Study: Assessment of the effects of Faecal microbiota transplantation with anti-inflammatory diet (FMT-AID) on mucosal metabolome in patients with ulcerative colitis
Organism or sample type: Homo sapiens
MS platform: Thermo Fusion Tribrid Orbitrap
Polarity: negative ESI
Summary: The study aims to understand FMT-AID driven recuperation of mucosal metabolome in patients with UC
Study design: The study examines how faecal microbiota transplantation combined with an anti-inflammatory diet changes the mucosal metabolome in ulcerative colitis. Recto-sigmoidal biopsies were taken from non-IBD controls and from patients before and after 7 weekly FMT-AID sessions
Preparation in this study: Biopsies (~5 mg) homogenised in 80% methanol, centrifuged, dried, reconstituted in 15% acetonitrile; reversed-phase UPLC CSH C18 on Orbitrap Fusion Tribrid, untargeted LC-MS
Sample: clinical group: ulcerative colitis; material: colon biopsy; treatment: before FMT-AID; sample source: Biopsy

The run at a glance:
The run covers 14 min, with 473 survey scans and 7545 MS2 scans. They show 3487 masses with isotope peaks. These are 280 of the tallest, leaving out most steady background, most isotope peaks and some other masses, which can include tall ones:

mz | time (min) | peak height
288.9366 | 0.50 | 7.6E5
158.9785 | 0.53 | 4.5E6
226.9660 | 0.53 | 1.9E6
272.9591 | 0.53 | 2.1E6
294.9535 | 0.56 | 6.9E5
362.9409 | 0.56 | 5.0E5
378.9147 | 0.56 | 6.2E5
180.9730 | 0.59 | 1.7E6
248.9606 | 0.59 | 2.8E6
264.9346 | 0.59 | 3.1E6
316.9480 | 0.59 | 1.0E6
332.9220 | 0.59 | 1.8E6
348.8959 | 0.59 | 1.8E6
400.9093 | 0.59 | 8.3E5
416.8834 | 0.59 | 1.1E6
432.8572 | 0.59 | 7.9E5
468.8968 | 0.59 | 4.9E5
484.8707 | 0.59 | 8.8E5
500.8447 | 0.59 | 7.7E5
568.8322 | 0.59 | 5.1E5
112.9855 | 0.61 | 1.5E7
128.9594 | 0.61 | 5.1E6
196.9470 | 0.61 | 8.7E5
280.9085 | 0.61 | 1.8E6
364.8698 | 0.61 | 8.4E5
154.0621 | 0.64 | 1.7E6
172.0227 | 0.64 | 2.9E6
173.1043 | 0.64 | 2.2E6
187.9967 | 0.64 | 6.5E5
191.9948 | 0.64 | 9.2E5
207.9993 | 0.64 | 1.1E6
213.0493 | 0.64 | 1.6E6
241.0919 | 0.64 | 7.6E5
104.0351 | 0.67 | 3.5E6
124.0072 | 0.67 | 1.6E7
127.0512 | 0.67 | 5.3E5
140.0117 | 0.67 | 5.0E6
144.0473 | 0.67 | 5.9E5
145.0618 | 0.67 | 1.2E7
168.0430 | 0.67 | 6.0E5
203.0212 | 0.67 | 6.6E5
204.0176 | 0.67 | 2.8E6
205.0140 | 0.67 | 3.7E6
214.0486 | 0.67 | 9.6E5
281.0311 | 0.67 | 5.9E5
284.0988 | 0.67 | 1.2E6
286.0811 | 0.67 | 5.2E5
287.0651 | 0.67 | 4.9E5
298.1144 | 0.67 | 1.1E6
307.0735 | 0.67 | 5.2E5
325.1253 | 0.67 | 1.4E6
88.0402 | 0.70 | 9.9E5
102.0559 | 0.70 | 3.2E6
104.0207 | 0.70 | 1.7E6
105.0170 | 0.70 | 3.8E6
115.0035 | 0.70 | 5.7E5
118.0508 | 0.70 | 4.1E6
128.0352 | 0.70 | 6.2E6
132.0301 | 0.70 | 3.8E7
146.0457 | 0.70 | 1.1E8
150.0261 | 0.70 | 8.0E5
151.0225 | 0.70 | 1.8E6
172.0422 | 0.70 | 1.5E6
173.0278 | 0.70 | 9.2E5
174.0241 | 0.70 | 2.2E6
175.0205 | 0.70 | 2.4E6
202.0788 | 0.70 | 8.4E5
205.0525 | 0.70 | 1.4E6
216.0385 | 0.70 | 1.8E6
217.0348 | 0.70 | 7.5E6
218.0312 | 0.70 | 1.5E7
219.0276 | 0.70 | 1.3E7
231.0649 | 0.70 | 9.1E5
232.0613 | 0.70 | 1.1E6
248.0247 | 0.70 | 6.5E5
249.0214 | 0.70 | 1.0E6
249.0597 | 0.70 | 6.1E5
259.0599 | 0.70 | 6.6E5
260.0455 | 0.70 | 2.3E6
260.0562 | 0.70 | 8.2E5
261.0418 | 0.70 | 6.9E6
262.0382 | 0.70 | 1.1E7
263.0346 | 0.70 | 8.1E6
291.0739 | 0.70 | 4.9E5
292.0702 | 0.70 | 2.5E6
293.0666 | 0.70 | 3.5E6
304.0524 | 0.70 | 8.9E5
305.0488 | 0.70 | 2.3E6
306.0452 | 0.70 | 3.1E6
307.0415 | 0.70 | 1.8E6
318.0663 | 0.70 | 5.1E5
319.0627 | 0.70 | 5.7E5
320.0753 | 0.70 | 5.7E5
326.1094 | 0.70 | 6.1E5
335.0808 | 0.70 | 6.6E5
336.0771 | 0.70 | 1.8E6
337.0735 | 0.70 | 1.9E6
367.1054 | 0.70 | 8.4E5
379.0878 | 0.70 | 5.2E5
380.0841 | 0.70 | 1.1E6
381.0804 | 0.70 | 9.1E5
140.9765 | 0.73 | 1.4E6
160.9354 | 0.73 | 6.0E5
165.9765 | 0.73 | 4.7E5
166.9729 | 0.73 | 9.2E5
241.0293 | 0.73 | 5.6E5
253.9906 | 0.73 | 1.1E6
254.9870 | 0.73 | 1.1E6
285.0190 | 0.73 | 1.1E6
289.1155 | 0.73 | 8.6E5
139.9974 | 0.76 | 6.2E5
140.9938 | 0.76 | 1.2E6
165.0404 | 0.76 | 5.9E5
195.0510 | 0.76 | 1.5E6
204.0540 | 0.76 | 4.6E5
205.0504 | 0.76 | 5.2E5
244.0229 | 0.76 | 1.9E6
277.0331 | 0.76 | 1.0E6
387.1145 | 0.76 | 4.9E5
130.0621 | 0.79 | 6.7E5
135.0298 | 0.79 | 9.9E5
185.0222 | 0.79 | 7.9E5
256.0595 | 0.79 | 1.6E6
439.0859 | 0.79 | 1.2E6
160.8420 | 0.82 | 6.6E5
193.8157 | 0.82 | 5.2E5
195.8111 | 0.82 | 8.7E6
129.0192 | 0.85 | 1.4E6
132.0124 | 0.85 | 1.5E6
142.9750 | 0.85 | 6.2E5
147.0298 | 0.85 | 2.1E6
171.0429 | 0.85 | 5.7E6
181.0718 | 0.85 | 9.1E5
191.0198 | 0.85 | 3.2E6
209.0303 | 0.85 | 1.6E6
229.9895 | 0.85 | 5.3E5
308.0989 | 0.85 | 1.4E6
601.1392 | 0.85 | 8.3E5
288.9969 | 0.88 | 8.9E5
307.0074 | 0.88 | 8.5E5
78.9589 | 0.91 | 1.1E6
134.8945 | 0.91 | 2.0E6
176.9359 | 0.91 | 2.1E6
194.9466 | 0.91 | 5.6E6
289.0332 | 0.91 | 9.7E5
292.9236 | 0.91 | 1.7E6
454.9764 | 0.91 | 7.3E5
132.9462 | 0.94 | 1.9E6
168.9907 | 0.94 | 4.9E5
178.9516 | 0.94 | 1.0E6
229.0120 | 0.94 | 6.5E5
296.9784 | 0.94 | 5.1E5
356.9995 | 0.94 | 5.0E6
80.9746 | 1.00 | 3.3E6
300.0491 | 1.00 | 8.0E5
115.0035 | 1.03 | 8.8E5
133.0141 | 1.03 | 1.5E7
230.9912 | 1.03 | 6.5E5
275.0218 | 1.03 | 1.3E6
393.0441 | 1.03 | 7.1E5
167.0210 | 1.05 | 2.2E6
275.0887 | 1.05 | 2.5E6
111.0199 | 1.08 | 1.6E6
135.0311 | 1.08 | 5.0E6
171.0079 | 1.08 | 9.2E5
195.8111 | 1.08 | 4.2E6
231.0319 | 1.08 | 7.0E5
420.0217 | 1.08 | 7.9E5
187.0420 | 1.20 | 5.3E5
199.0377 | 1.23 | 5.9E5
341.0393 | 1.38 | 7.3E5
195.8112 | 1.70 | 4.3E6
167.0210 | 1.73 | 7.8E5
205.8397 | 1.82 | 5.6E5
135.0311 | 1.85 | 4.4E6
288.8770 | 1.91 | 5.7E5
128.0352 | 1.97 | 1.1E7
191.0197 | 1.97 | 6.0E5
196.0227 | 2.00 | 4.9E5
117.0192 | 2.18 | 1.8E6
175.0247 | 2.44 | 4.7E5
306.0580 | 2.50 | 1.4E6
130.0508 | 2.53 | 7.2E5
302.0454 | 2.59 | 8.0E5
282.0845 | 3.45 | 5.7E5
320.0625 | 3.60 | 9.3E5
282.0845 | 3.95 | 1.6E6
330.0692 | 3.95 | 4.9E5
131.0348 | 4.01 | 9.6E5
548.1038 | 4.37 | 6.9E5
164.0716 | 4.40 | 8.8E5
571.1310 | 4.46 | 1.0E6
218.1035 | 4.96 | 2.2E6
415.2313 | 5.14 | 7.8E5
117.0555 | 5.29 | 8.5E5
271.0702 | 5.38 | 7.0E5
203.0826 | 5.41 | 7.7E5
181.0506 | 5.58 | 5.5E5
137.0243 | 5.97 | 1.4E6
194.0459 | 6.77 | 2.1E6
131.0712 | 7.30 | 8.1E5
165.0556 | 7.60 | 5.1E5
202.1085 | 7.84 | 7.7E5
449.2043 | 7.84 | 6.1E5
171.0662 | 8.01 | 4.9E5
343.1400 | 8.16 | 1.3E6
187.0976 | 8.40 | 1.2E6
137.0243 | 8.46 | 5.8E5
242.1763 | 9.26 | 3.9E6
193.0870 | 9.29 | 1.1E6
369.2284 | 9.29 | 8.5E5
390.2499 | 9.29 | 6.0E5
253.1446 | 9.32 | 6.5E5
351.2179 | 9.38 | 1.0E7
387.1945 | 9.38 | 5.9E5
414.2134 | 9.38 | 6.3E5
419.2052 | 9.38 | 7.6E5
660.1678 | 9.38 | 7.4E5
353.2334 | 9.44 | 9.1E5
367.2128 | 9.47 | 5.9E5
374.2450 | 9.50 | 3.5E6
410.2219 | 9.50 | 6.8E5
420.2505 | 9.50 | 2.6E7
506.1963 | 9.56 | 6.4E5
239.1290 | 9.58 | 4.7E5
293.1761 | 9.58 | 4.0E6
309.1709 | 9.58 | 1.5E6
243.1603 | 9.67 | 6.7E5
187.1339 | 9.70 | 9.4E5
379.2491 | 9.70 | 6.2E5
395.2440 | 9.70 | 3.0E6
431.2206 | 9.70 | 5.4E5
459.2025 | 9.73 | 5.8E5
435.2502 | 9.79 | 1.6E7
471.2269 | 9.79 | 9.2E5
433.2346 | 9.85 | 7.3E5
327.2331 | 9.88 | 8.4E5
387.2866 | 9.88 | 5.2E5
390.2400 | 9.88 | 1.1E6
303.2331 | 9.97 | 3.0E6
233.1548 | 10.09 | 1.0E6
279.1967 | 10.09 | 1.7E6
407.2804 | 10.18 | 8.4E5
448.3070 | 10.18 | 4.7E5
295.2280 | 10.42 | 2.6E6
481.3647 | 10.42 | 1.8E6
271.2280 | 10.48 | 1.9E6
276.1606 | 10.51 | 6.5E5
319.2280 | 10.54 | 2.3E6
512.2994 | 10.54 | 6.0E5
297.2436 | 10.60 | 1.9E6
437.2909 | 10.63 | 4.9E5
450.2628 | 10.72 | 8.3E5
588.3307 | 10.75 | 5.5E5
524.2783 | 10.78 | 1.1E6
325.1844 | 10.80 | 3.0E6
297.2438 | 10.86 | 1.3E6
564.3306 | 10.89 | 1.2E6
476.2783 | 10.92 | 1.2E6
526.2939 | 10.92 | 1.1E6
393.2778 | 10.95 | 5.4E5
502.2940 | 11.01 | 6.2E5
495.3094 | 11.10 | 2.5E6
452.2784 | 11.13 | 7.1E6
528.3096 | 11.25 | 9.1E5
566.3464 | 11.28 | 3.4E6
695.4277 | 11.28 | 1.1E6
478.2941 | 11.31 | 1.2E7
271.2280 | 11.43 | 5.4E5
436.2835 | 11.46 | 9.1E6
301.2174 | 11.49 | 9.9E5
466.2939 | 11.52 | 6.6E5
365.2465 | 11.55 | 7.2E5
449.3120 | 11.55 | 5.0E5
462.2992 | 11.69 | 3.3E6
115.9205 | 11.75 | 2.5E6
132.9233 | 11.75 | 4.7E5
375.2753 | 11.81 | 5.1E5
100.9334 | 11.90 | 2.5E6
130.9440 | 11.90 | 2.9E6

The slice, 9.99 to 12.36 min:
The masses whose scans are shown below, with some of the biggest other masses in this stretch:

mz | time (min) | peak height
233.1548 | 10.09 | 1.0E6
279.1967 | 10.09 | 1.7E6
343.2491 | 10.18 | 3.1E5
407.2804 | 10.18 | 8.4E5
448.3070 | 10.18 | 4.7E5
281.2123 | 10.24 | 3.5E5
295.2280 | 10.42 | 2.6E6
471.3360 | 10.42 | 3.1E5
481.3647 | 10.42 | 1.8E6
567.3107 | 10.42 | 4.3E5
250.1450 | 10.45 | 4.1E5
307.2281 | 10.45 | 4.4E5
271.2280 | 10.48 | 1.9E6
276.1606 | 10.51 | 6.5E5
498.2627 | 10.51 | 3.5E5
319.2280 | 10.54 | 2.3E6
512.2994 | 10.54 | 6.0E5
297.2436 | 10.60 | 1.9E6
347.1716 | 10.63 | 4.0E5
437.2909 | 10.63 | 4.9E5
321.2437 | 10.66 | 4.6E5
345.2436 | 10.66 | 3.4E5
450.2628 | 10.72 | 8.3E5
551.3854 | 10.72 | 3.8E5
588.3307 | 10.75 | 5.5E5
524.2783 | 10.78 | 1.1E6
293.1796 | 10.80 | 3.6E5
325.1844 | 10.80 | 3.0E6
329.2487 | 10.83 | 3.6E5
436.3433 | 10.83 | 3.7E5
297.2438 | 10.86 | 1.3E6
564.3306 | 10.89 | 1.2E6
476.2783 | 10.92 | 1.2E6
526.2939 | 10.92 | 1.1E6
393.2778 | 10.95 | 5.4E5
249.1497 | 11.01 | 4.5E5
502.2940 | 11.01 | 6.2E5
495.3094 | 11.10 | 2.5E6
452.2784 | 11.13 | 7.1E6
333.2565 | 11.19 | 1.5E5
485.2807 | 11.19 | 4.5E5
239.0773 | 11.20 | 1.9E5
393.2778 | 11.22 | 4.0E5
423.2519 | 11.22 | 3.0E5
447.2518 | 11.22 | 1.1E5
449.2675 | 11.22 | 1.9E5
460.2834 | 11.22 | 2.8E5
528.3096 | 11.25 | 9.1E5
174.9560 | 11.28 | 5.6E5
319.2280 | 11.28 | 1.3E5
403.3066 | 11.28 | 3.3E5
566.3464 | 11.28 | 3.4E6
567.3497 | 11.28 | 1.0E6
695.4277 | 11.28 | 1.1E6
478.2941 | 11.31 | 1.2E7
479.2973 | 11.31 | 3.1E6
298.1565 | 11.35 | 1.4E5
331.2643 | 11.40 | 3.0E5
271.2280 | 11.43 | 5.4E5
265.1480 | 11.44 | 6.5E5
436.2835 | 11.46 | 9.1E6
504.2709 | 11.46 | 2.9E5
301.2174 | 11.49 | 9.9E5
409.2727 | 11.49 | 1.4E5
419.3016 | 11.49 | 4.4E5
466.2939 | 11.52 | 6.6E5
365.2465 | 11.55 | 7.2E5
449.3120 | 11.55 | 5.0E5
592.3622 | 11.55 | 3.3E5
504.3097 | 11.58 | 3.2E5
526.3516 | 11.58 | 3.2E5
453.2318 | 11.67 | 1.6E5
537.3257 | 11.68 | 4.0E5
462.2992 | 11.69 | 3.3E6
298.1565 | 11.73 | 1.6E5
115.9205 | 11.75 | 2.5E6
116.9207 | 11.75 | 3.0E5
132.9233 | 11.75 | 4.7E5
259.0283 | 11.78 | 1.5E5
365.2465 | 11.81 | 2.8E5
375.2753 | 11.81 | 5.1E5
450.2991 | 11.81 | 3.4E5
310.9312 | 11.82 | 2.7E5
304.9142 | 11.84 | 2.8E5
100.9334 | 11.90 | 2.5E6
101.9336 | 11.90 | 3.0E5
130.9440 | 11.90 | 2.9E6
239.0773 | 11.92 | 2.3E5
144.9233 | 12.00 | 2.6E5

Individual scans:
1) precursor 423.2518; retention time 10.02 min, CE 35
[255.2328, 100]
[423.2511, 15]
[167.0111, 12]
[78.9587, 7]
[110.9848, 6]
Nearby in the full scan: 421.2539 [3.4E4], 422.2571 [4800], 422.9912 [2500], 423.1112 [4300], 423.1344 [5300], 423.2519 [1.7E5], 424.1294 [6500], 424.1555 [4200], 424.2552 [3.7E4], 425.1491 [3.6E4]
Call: Tentatively CCCCCCCCCCCCCCCC(=O)OCC(O)COP(=O)(O)OC or a related isomer (C20H41O7P, [M-H]-). Estimated probability 0.56. Likely class: Glycerophospholipids.
Peaks:
m/z 423.2511 C20H40O7P- (precursor)
m/z 255.2328 C16H31O2-
m/z 167.0111 C4H8O5P-
m/z 110.9848 CH4O4P-
m/z 78.9587 O3P-

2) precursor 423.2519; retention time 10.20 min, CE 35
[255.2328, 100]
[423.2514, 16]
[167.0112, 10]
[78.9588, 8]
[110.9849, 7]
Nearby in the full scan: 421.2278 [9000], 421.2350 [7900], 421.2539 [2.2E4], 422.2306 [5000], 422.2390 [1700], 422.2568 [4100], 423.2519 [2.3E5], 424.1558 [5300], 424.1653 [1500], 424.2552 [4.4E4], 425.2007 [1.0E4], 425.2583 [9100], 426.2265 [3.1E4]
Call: Tentatively CCCCCCCCCCCCCCCC(=O)OCC(O)COP(=O)(O)OC or a related isomer (C20H41O7P, [M-H]-). Estimated probability 0.56. Likely class: Glycerophospholipids.
Peaks:
m/z 423.2514 C20H40O7P- (precursor)
m/z 255.2328 C16H31O2-
m/z 167.0112 C4H8O5P-
m/z 110.9849 CH4O4P-
m/z 78.9588 O3P-

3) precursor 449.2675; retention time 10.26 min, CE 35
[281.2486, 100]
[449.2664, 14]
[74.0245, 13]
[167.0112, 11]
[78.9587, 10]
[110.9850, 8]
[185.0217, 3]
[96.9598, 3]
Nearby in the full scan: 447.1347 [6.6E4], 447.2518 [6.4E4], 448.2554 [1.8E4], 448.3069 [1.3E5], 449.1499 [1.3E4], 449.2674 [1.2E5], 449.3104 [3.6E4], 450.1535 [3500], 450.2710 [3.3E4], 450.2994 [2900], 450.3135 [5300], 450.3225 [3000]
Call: Likely formula C22H43O7P ([M-H]-, ion C22H42O7P-). Estimated probability 0.96. Likely class: Glycerophospholipids.
Peaks:
m/z 449.2664 C22H42O7P- (precursor)
m/z 281.2486 C18H33O2-
m/z 167.0112 C4H8O5P-
m/z 110.9850 CH4O4P-
m/z 78.9587 O3P-
Candidates for C22H43O7P [M-H]-, with the chance of each:
CCCCCCCCC=CCCCCCCCC(=O)OCC(O)COP(=O)(O)OC 47%
CCCCCCCCC=CCCCCCCCC(=O)OC(CO)COP(=O)(O)OC 17%
(2-methoxy-3-phosphonooxypropyl) (Z)-octadec-9-enoate, CCCCCCCCC=CCCCCCCCC(=O)OCC(COP(=O)(O)O)OC 4%
something else 32%

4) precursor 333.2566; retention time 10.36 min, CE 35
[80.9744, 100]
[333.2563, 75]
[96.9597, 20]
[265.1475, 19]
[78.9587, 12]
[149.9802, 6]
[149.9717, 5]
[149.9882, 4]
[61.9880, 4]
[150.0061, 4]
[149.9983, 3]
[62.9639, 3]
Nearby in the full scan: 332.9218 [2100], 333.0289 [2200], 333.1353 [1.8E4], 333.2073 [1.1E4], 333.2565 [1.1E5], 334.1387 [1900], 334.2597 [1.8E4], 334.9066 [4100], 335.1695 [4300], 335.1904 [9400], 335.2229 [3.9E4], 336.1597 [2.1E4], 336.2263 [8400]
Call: Formula candidates: C18H38O3P- 0.34. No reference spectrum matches.

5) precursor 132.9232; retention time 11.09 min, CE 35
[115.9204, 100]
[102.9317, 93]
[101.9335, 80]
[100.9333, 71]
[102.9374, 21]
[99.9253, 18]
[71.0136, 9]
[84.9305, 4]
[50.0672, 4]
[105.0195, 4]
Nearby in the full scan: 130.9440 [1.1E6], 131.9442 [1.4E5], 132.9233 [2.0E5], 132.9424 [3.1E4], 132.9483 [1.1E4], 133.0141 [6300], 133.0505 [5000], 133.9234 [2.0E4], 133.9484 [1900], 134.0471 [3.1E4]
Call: Likely inorganic or metal-containing ion. Estimated probability 0.80.

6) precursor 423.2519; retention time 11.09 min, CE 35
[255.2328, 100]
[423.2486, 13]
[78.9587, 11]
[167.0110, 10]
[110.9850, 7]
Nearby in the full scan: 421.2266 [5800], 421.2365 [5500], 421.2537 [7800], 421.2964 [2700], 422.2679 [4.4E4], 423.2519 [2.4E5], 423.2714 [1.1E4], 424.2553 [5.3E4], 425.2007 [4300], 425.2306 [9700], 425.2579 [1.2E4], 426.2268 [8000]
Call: Tentatively CCCCCCCCCCCCCCCC(=O)OCC(O)COP(=O)(O)OC or a related isomer (C20H41O7P, [M-H]-). Estimated probability 0.56. Likely class: Glycerophospholipids.
Peaks:
m/z 423.2486 C20H40O7P- (precursor)
m/z 255.2328 C16H31O2-
m/z 167.0110 C4H8O5P-
m/z 110.9850 CH4O4P-
m/z 78.9587 O3P-

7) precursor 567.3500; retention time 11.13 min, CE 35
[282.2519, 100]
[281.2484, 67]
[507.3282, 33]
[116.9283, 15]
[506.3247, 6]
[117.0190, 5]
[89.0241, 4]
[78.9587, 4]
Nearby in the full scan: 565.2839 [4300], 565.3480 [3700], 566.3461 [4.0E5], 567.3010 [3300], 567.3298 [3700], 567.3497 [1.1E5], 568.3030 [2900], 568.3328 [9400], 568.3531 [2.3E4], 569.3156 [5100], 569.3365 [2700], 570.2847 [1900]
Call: Ion formula C27H53NO9P-; adduct and structure open. What was isolated is the M+1 isotope of that ion.

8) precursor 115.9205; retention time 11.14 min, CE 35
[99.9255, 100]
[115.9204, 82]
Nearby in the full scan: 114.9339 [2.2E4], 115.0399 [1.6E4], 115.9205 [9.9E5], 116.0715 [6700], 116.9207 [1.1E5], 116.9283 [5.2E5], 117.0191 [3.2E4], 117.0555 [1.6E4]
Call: Likely inorganic or metal-containing ion. A better scan would help confirm this. Estimated probability 0.78.

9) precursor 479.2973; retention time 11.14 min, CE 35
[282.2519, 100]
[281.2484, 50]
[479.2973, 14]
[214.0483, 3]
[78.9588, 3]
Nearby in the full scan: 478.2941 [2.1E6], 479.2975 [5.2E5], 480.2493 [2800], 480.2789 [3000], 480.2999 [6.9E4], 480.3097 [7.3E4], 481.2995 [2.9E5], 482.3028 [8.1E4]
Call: Ion formula C23H45NO7P-; adduct and structure open. What was isolated is the M+1 isotope of that ion.

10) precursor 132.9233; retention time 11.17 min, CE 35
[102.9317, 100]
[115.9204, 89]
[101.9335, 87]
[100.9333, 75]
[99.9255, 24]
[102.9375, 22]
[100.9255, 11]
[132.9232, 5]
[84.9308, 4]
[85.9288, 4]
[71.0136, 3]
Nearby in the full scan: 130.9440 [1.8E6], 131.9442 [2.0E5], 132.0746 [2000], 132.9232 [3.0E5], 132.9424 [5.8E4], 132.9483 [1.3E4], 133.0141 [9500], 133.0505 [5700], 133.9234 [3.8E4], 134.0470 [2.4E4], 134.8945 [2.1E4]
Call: Likely inorganic or metal-containing ion. Estimated probability 0.80.

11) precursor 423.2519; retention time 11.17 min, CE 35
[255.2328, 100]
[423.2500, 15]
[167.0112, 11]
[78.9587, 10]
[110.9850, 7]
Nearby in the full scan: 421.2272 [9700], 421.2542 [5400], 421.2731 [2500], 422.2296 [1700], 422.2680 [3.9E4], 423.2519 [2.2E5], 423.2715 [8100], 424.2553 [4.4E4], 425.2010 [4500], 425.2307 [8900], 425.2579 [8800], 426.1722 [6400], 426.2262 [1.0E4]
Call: Tentatively CCCCCCCCCCCCCCCC(=O)OCC(O)COP(=O)(O)OC or a related isomer (C20H41O7P, [M-H]-). Estimated probability 0.56. Likely class: Glycerophospholipids.
Peaks:
m/z 423.2500 C20H40O7P- (precursor)
m/z 255.2328 C16H31O2-
m/z 167.0112 C4H8O5P-
m/z 110.9850 CH4O4P-
m/z 78.9587 O3P-

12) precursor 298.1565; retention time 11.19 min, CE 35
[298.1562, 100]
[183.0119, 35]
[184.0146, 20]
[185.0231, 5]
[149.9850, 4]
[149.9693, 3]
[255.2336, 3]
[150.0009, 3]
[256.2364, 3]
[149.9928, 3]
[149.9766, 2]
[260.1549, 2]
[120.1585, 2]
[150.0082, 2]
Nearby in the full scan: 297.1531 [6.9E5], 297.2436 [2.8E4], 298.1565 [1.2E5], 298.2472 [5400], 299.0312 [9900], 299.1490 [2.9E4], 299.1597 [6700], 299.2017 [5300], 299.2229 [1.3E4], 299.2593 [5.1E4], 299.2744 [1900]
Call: Likely formula C16H26O3S ([M-H]-, ion C16H25O3S-). What was isolated is the M+1 isotope of that ion. Estimated probability 0.93.

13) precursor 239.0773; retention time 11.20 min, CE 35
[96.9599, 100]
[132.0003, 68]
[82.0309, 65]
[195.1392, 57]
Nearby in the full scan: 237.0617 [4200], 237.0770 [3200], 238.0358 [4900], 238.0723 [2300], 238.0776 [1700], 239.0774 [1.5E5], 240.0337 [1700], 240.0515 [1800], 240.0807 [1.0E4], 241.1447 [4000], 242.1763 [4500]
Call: Ion formula probably C8H15O8-. Much of the strong signal is not assigned to this ion.

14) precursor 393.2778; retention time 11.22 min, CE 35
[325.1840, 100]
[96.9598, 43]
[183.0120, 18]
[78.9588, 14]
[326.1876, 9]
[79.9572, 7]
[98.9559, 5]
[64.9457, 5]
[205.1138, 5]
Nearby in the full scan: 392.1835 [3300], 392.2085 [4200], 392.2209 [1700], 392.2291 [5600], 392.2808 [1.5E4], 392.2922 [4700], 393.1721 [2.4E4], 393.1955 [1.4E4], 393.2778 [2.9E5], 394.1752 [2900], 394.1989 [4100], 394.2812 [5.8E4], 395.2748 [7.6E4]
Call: Ion formula C20H42O5P-; adduct and structure open. Another ion of the same compound would help confirm this. Much of the strong signal is not assigned to this ion.

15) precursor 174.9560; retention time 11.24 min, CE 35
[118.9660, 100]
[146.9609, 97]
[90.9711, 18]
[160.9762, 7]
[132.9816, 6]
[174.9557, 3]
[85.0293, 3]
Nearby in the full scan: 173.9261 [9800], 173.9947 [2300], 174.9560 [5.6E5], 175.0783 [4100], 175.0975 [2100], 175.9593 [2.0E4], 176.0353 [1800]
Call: Probably not a sample metabolite as such: calcium adduct ion, CaC3H3O6-. Estimated probability 0.89.

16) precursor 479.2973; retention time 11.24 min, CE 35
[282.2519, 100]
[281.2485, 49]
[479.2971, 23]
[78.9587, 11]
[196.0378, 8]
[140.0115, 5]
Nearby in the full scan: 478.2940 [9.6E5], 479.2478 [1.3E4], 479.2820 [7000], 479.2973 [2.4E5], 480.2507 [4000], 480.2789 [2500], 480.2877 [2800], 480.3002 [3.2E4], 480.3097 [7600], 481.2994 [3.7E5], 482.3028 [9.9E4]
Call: Ion formula C23H45NO7P-; adduct and structure open. What was isolated is the M+1 isotope of that ion.

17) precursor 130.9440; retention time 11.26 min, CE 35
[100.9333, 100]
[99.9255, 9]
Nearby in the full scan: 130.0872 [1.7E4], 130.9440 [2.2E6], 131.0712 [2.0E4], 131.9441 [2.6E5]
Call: Likely inorganic or metal-containing ion. Estimated probability 0.80.

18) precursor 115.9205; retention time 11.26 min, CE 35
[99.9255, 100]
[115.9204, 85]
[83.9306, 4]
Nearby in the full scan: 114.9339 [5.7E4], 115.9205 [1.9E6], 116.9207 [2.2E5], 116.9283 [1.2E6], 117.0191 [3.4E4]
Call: Likely inorganic or metal-containing ion. A better scan would help confirm this. Estimated probability 0.78.

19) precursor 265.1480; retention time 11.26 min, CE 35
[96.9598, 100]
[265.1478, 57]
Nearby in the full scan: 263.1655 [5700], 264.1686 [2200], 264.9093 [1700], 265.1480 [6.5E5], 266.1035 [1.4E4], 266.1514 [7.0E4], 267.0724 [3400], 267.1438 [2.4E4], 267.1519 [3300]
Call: [M-H]- of C12H26O4S; probably Dodecyl sulfate, CCCCCCCCCCCCOS(=O)(=O)O or a near isomer. Estimated probability 0.71.
Peaks:
m/z 265.1478 C12H25O4S- (precursor)
m/z 96.9598 HO4S-

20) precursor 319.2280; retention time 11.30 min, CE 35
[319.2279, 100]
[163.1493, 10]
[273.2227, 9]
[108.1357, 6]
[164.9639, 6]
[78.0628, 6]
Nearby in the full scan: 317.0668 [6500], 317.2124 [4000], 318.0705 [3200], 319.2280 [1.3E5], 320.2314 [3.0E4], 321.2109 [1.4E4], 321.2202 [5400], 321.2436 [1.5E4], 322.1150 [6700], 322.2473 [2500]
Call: Ion formula C20H31O3-; adduct and structure open. Estimated probability 0.99.
Peaks:
m/z 319.2279 C20H31O3- (precursor)
m/z 273.2227 C19H29O- (CH2O2 lost)
m/z 163.1493 C12H19-

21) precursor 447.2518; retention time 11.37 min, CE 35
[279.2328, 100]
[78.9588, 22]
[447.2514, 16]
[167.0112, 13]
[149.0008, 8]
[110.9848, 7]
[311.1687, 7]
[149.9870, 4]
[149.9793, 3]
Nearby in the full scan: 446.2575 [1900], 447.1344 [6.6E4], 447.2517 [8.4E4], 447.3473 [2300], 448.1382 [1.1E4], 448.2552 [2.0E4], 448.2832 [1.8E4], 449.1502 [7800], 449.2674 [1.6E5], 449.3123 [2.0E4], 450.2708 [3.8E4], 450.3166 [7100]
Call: Tentatively CCCCCC=CCC=CCCCCCCCC(=O)OCC(O)COP(=O)(O)OC or a related isomer (C22H41O7P, [M-H]-). Estimated probability 0.51. Likely class: Glycerophospholipids.
Peaks:
m/z 447.2514 C22H40O7P- (precursor)
m/z 279.2328 C18H31O2-
m/z 167.0112 C4H8O5P-
m/z 149.0008 C4H6O4P-
m/z 110.9848 CH4O4P-
m/z 78.9588 O3P-
Candidates for C22H41O7P [M-H]-, with the chance of each:
CCCCCC=CCC=CCCCCCCCC(=O)OCC(O)COP(=O)(O)OC 19%
CCCCCC=CCC=CCCCCCCCC(=O)OC(CO)COP(=O)(O)OC (in silico) 4%
something else 77%

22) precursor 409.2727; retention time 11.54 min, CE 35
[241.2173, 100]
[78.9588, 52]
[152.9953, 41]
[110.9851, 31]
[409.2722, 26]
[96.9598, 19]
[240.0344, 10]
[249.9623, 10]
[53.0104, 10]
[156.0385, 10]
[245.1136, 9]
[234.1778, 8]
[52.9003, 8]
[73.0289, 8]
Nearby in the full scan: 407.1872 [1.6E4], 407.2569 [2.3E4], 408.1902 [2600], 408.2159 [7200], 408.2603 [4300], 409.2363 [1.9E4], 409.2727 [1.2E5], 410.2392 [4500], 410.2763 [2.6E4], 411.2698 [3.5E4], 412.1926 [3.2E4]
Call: Ion formula probably C20H42O6P-. Estimated probability 0.61.
Peaks:
m/z 409.2722 C20H42O6P- (precursor)
m/z 241.2173 C15H29O2-
m/z 152.9953 C3H6O5P-
m/z 110.9851 CH4O4P-
m/z 78.9588 O3P-
m/z 73.0289 C3H5O2-

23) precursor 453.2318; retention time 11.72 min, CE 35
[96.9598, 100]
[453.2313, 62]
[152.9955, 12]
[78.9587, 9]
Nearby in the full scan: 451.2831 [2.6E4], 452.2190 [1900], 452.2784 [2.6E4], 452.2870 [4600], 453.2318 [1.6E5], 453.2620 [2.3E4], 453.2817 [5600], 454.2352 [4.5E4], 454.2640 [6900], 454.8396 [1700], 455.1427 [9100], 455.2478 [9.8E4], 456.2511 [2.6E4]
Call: Ion formula C24H37O6S-; adduct and structure open. Another ion of the same compound would help confirm this. Estimated probability 0.97.
Peaks:
m/z 453.2313 C24H37O6S- (precursor)
m/z 96.9598 HO4S-

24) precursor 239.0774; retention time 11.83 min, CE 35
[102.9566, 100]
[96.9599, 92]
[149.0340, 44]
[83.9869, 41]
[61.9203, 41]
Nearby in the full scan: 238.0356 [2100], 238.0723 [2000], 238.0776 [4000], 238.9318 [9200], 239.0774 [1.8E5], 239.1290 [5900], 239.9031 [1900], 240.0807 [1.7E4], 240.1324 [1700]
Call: Ion formula probably C8H15O8-. Much of the strong signal is not assigned to this ion.

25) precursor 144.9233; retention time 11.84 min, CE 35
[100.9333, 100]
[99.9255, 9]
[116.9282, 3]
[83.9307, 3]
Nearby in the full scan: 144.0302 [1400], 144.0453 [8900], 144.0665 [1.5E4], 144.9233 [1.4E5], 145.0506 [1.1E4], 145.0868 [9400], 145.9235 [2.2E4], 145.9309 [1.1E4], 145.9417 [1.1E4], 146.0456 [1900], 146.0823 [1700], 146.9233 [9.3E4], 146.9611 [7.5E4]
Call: Likely inorganic or metal-containing ion. Estimated probability 0.80.

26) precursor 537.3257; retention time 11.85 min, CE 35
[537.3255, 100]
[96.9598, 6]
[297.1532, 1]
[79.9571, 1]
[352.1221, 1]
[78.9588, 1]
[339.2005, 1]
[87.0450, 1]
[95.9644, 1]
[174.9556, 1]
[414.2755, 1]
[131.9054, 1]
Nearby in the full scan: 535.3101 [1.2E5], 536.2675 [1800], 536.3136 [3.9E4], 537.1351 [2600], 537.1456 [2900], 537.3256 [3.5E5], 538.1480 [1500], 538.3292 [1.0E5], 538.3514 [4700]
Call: Ion formula probably C30H49O6S-. Estimated probability 0.52.
Peaks:
m/z 537.3255 C30H49O6S- (precursor)
m/z 297.1532 C16H25O3S-
m/z 96.9598 HO4S-
m/z 87.0450 C4H7O2-
Candidates for C30H50O6S [M-H]-, with the chance of each:
CC(C)=CC(O)CC(C)C1CCC2(C)C3CCC4C(C)(CO)C(OS(=O)(=O)O)CCC45CC35CCC12C 13%
C=C(CCC(C)C1CCC2C3=C(C(O)CC21C)C1(C)CC(O)C(OS(=O)(=O)O)C(C)(C)C1CC3)C(C)C 9%
C=C(C)C(C=CC(C)C1CCC2C3CC(OS(=O)(=O)O)C4CC(O)C(O)CC4(C)C3CCC12C)C(C)C 3%
something else 75%

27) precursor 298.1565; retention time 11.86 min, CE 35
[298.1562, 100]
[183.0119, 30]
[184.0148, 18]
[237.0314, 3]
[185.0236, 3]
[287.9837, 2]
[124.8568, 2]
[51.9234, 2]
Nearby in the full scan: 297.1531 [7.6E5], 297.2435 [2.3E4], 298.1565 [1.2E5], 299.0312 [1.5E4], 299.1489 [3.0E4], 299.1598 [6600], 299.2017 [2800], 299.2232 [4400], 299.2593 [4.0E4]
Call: Likely formula C16H26O3S ([M-H]-, ion C16H25O3S-). What was isolated is the M+1 isotope of that ion. Estimated probability 0.93.

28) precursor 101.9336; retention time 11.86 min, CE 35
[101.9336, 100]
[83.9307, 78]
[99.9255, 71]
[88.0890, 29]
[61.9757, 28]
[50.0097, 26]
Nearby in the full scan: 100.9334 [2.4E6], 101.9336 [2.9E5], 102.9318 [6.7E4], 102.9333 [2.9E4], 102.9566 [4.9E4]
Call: Likely inorganic or metal-containing ion. Estimated probability 0.65.

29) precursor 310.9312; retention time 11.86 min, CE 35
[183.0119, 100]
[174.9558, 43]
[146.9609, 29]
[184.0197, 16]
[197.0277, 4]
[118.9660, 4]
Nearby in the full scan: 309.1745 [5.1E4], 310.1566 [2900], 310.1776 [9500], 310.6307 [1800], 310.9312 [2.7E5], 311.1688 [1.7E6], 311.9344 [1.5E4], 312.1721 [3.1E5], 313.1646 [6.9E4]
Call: Likely inorganic or metal-containing ion. A better scan would help confirm this. Estimated probability 0.78. The spectrum may be mixed.

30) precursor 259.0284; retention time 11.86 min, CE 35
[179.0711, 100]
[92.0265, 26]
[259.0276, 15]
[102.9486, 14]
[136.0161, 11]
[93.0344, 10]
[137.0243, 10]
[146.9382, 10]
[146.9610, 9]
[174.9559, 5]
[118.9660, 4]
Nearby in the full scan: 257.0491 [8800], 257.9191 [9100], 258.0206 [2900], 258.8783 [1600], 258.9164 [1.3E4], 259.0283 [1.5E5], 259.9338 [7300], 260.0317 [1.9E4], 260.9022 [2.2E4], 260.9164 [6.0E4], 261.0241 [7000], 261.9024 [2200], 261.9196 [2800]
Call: [M-H]- of C10H12O6S, probably propyl 4-hydroxybenzoate sulfate, CCCOC(=O)c1ccc(OS(=O)(=O)O)cc1. Estimated probability 0.76. Likely class: Benzene and substituted derivatives.
Peaks:
m/z 259.0276 C10H11O6S- (precursor)
m/z 179.0711 C10H11O3- (SO3 lost)
m/z 137.0243 C7H5O3-
m/z 136.0161 C7H4O3-•
m/z 93.0344 C6H5O-
m/z 92.0265 C6H4O-•
Candidates for C10H12O6S [M-H]-, with the chance of each:
propyl 4-hydroxybenzoate sulfate, CCCOC(=O)c1ccc(OS(=O)(=O)O)cc1 76%
something else 24%

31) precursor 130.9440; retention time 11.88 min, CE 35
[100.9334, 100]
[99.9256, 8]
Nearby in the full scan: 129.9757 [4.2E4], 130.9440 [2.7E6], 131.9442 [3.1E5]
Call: Likely inorganic or metal-containing ion. Estimated probability 0.80.

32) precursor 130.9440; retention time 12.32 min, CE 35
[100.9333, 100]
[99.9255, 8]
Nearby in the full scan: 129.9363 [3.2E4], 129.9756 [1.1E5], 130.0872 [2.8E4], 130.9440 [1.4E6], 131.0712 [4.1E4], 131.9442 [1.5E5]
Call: Likely inorganic or metal-containing ion. Estimated probability 0.80.

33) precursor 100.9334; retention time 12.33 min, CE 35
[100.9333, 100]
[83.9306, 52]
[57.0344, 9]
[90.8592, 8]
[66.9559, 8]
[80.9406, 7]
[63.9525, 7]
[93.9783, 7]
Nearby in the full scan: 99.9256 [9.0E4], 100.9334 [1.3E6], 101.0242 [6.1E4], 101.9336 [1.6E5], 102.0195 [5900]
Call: Likely inorganic or metal-containing ion. Estimated probability 0.80.

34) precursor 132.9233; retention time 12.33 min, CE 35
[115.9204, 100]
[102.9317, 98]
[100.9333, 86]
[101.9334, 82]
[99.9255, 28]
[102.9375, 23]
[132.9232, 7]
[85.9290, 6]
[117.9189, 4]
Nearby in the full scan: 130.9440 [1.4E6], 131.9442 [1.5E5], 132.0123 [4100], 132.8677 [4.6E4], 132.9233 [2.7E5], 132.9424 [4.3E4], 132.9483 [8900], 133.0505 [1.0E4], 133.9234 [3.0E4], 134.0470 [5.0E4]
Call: Likely inorganic or metal-containing ion. Estimated probability 0.80.

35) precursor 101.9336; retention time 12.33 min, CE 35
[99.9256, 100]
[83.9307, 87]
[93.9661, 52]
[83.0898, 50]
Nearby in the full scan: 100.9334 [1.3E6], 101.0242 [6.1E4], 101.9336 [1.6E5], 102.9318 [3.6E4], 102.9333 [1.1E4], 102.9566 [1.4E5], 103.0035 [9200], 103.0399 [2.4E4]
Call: Likely inorganic or metal-containing ion. Estimated probability 0.65.

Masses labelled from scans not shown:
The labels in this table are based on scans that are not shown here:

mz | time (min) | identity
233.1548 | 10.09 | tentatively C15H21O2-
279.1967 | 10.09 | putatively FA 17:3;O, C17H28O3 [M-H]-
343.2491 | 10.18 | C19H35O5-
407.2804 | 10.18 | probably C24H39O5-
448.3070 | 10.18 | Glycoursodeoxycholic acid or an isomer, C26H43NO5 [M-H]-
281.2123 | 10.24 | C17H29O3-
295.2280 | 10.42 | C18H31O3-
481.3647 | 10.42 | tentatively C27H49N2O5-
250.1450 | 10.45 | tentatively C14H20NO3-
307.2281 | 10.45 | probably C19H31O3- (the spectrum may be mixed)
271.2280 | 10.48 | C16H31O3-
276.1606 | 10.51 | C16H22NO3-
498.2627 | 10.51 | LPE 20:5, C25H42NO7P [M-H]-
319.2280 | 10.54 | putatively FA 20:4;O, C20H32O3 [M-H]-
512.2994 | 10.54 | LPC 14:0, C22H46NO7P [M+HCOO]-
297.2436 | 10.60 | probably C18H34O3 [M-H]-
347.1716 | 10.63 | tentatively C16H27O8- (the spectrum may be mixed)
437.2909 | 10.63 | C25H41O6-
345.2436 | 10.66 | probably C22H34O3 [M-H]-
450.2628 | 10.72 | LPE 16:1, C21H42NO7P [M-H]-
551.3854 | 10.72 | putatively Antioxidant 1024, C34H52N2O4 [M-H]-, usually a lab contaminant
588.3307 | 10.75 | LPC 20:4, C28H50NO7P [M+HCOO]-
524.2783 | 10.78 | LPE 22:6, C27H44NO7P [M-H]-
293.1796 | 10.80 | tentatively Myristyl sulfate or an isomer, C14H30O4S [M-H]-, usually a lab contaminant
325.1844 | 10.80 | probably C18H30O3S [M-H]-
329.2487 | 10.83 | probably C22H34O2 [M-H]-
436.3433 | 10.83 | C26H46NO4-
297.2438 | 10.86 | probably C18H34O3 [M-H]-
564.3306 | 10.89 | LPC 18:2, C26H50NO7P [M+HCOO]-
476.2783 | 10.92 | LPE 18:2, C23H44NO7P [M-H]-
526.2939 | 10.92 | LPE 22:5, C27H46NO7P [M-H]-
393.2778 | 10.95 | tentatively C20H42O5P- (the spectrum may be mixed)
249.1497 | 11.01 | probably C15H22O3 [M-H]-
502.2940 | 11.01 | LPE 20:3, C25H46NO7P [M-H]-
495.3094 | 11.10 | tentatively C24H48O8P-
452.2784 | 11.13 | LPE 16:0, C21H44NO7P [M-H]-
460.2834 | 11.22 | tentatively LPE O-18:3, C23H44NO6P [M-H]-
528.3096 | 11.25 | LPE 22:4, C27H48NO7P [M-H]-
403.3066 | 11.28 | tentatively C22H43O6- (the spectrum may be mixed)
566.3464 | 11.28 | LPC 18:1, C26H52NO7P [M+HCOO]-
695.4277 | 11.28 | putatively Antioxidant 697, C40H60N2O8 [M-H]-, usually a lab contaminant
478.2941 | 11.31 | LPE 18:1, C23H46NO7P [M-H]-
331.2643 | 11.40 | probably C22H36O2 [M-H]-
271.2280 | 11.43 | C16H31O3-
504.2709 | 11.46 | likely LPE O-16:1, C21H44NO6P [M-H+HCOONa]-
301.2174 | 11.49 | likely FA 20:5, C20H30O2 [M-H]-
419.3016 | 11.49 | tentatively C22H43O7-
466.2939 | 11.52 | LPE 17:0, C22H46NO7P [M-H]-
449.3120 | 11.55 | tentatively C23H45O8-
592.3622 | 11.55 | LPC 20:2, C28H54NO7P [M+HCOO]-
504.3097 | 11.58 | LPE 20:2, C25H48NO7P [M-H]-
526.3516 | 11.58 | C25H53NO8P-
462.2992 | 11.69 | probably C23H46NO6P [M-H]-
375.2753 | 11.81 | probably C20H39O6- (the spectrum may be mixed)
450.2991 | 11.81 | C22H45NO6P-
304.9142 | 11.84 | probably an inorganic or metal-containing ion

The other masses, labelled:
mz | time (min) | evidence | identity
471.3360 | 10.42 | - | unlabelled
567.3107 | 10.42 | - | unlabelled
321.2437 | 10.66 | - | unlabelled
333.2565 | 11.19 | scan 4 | unlabelled
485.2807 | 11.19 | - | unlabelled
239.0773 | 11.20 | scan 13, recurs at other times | tentatively C8H15O8- (the spectrum may be mixed) (perhaps background, or a peak's tail)
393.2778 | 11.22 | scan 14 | probably C20H42O5P- (the spectrum may be mixed)
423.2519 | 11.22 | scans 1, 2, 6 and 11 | tentatively CCCCCCCCCCCCCCCC(=O)OCC(O)COP(=O)(O)OC or an isomer, C20H41O7P [M-H]-
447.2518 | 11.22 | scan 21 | tentatively CCCCCC=CCC=CCCCCCCCC(=O)OCC(O)COP(=O)(O)OC or an isomer, C22H41O7P [M-H]-
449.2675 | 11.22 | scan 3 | probably C22H43O7P [M-H]-
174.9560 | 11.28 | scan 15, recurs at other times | probably a calcium adduct ion (perhaps background, or a peak's tail)
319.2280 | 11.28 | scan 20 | C20H31O3-
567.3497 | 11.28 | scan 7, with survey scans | probably an isotope peak of 566.3464
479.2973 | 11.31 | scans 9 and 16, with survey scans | probably an isotope peak of 478.2941
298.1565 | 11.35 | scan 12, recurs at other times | perhaps an isotope peak of C16H25O3S- (perhaps background, or a peak's tail)
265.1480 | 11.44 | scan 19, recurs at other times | likely Dodecyl sulfate or an isomer, C12H26O4S [M-H]-, usually a lab contaminant (perhaps background, or a peak's tail)
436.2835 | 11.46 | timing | probably [M-H]- of the molecule that gives 504.2709 (likely LPE O-16:1)
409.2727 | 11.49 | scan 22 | tentatively C20H42O6P-
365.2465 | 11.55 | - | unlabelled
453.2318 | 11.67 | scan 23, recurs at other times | probably C24H37O6S- (perhaps background, or a peak's tail)
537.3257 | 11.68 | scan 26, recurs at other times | tentatively C30H49O6S- (perhaps background, or a peak's tail)
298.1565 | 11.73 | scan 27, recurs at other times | perhaps an isotope peak of C16H25O3S- (perhaps background, or a peak's tail)
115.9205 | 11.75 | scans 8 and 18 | probably an inorganic or metal-containing ion
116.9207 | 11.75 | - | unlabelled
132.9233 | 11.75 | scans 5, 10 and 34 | probably an inorganic or metal-containing ion
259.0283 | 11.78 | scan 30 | likely propyl 4-hydroxybenzoate sulfate, C10H12O6S [M-H]-
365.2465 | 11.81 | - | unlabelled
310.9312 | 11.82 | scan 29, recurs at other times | probably an inorganic or metal-containing ion (perhaps background, or a peak's tail)
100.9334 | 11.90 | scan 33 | probably an inorganic or metal-containing ion
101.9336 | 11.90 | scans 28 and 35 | probably an inorganic or metal-containing ion
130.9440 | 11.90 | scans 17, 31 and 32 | probably an inorganic or metal-containing ion
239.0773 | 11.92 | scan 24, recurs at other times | tentatively C8H15O8- (the spectrum may be mixed) (perhaps background, or a peak's tail)
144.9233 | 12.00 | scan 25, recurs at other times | probably an inorganic or metal-containing ion (perhaps background, or a peak's tail)

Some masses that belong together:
- At 11.46 min, 2 masses probably come from one molecule, likely LPE O-16:1 (C21H44NO6P): 504.2709 [M-H+HCOONa]- and 436.2835 [M-H]-.